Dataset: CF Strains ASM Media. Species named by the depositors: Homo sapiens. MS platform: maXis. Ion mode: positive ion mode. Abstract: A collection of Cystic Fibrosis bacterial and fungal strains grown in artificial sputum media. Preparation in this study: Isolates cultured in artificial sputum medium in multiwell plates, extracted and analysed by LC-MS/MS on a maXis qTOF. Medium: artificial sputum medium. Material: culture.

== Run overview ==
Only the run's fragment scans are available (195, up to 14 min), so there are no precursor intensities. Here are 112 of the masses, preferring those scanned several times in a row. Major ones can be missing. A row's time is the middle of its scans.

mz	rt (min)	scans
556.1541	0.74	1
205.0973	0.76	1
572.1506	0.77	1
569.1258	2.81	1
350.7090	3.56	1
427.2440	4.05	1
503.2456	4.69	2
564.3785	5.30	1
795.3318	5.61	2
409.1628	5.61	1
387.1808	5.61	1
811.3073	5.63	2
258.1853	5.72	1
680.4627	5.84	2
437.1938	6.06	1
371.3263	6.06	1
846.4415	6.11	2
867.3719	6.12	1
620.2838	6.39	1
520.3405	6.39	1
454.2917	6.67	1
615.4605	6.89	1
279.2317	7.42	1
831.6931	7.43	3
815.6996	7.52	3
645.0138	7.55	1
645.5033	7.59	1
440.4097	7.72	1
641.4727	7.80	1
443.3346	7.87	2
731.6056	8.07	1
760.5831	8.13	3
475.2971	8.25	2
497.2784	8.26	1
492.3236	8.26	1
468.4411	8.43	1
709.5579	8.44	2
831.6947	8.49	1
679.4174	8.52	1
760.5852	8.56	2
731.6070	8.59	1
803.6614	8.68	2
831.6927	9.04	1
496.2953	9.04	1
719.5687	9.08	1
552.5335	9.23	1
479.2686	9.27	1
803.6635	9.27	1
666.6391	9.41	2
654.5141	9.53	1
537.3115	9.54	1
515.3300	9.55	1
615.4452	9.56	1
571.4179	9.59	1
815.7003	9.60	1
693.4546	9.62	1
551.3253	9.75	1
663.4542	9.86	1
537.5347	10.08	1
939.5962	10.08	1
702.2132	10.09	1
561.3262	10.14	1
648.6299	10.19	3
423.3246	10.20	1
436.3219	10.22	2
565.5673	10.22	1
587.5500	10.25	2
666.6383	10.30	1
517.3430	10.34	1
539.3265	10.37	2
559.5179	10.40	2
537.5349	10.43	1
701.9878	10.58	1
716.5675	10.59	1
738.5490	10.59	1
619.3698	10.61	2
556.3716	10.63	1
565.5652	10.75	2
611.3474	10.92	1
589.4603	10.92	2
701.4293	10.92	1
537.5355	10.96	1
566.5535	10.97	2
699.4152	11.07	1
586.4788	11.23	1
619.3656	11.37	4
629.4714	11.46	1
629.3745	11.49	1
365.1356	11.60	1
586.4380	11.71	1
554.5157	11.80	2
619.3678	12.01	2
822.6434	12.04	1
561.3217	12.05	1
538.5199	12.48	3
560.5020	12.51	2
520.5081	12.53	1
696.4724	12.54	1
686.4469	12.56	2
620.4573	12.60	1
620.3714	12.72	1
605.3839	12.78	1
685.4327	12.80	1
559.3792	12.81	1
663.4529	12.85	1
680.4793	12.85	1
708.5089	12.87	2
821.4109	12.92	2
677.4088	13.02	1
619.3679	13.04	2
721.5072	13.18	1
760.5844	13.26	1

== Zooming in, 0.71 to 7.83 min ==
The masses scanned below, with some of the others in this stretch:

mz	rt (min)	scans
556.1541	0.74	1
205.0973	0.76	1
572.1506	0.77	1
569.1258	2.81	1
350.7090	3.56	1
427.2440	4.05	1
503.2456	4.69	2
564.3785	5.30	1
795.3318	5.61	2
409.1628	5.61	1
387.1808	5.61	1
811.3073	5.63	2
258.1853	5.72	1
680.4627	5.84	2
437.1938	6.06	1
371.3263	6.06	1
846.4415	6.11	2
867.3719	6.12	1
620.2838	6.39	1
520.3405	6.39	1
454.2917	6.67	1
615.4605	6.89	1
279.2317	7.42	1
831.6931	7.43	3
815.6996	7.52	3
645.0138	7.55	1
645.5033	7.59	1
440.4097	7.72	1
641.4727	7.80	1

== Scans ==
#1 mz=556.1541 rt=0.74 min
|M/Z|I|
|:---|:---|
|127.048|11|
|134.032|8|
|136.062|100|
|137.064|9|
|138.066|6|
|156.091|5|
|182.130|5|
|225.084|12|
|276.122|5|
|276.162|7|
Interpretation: Ion formula probably C20H27N7O10P+.
Chance of each structure for C20H26N7O10P [M+H]+: Cc1cn(C2CC(OP(=O)(O)OCC3OC(n4cnc5c(N)ncnc54)CC3O)C(CO)O2)c(=O)[nH]c1=O 44%; none of these 56%

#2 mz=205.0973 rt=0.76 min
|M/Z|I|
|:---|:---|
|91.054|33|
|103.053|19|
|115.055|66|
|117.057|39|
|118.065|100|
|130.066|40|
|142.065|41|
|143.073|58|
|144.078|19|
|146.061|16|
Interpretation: Precursor loses C2H5NO2 to 130.066. Fragments: 118.065 C8H8N+, 115.055 C9H7+. C11H13N2O2+; most likely C11H12N2O2 as [M+H]+. No structure assigned.

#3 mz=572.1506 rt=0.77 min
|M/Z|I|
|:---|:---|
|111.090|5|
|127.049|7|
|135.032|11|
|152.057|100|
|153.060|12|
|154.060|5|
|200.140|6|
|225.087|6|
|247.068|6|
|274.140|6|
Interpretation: Ion formula probably C20H27N7O11P+.
Chance of each structure for C20H26N7O11P [M+H]+: Cc1cn(C2CC(OP(=O)(O)OCC3OC(n4cnc5c(=O)[nH]c(N)nc54)CC3O)C(CO)O2)c(=O)[nH]c1=O 29%; Cc1cn(C2CC(CO)C(OP(=O)(O)OCC3OC(n4cnc5c(=O)[nH]c(N)nc54)CC3O)O2)c(=O)[nH]c1=O 10%; Cc1cn(C2CC(O)C(COP(=O)(O)OC3CC(n4cnc5c(=O)[nH]c(N)nc54)OC3CO)O2)c(=O)[nH]c1=O 7%; none of these 54%

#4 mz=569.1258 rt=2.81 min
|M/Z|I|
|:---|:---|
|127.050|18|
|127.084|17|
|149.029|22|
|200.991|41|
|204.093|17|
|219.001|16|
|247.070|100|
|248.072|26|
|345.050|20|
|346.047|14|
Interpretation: Peaks explained: 127.084 C4H12N2NaO+, 127.050 C5H7N2O2+. Ion formula probably C20H27N4NaO12P+.
Chance of each structure for C20H27N4O12P [M+Na]+: Cc1cn(C2CC(O)C(COP(=O)(O)OC3CC(n4cc(C)c(=O)[nH]c4=O)OC3CO)O2)c(=O)[nH]c1=O 9%; Cc1cn(C2CC(O)C(COP(=O)(O)OCC3OC(n4cc(C)c(=O)[nH]c4=O)CC3O)O2)c(=O)[nH]c1=O 8%; none of these 83%

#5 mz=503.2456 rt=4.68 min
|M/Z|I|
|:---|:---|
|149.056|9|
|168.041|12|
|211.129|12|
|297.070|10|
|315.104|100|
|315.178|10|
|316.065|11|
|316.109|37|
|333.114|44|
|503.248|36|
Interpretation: Fragments: 333.114 C12H22NaO9+, 315.104 C12H20NaO8+, 211.129 C10H20NaO3+. Ion formula probably C22H40NaO11+.
Chance of each structure for C22H40O11 [M+Na]+: CCCCCCCC(CC(=O)O)OC1OC(C)C(O)C(O)C1OC1OC(C)C(O)C(O)C1O 29%; CCCCCCCC(CC(=O)O)OC1OC(C)C(O)C(OC2OC(C)C(O)C(O)C2O)C1O 7%; none of these 64%

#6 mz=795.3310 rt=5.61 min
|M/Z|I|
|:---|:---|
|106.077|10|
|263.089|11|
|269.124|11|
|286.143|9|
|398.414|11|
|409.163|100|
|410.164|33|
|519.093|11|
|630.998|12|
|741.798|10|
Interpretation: Ion formula probably C44H52NaO12+. Another ion of the same compound would help confirm this.

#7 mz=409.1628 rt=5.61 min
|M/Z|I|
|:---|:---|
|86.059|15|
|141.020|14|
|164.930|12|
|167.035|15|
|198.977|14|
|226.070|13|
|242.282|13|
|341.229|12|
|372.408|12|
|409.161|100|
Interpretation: Ion formula probably C22H26NaO6+. A better scan would help confirm this.

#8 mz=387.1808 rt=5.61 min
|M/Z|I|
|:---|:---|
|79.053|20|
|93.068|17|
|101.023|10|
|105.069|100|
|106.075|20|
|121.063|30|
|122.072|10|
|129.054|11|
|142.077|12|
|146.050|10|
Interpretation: Assigned product ions: 129.054 C6H9O3+, 105.069 C8H9+, 101.023 C4H5O3+. C22H27O6+; most likely C22H26O6 as [M+H]+. No structure assigned.
Chance of each structure for C22H26O6 [M+H]+: Cc1ccc(C2OC3COC(c4ccc(C)cc4)OC3C(C(O)CO)O2)cc1 38%; Cc1cccc(C2OC3COC(c4cccc(C)c4)OC3C(C(O)CO)O2)c1 6%; Cc1ccc(C2OCC(C(O)C(O)C3COC(c4ccc(C)cc4)O3)O2)cc1 5%; Cc1ccc(C2OC3COC(c4ccccc4C)OC3C(C(O)CO)O2)cc1 5%; none of these 46%

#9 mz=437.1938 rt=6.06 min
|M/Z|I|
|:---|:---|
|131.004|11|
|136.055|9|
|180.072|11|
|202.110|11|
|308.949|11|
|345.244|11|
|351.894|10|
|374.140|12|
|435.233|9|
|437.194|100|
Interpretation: Ion formula probably C24H30NaO6+. A better scan would help confirm this.

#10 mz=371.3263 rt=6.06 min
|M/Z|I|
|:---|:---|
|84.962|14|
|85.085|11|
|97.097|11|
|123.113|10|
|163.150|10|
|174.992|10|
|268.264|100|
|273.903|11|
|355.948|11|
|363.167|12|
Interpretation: Ion formula probably C21H43N2O3+.

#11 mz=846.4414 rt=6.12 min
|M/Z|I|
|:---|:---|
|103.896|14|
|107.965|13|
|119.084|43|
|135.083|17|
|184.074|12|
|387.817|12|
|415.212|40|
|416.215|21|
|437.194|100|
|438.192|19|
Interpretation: Ion formula probably C48H64NO12+. Another ion of the same compound would help confirm this.

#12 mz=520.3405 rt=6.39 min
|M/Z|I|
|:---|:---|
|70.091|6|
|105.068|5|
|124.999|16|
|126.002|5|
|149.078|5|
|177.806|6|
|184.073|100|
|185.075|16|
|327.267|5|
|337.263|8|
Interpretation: Fragment formulas: 184.073 C5H15NO4P+, 124.999 C2H6O4P+. C26H51NO7P+; most likely C26H50NO7P as [M+H]+. No structure assigned.

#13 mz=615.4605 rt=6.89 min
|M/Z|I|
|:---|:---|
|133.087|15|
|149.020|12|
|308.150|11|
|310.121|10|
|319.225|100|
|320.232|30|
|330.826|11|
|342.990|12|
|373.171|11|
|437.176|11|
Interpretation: The ion is C36H64NaO6+. A better scan would help confirm this.

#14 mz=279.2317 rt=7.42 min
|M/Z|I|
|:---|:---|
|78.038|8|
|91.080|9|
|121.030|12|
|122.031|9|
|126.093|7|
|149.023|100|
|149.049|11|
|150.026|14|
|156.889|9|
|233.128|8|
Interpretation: Ion formula probably C16H32NaO2+. Another ion of the same compound would help confirm this. Much of the strong signal is not assigned to this ion.

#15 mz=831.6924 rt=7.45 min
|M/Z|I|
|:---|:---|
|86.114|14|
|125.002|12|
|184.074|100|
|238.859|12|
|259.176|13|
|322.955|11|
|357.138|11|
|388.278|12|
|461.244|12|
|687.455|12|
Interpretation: Ion formula probably C47H96N2O7P+. A better scan would help confirm this.

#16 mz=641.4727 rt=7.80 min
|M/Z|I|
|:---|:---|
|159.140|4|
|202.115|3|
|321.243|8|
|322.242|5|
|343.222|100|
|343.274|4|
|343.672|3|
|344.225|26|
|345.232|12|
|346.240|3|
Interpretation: Ion formula probably C38H66NaO6+.

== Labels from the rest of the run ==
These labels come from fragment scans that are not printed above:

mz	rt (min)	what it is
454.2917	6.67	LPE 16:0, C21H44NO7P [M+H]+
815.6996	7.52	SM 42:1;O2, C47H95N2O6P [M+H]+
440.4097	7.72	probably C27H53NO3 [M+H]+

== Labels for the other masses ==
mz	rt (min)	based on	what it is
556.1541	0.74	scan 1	tentatively C20H27N7O10P+
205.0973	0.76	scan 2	probably C11H12N2O2 [M+H]+
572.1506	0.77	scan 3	tentatively C20H27N7O11P+
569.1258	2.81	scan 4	tentatively C20H27N4NaO12P+
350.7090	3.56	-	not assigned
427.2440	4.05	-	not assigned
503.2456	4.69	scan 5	tentatively C22H40NaO11+
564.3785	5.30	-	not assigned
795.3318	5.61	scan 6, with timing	probably [2M+Na]+ of the molecule that gives 387.1808 (C22H26O6)
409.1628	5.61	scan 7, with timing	probably [M+Na]+ of the molecule that gives 387.1808 (C22H26O6)
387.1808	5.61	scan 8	probably C22H26O6 [M+H]+
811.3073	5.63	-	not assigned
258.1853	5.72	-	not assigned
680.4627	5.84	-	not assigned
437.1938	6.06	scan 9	tentatively C24H30NaO6+
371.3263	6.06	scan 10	tentatively C21H43N2O3+
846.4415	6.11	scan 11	tentatively C48H64NO12+
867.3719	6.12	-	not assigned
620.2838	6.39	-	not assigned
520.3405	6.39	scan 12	probably C26H50NO7P [M+H]+
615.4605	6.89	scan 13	probably C36H64NaO6+
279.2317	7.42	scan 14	tentatively C16H32NaO2+ (the spectrum may be mixed)
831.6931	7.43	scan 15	tentatively C47H96N2O7P+
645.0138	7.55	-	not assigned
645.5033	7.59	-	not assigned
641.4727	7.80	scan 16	tentatively C38H66NaO6+

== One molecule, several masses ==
- At 5.61 min, 3 masses probably come from one molecule, C22H26O6: 387.1808 [M+H]+, 409.1628 [M+Na]+ and 795.3318 [2M+Na]+.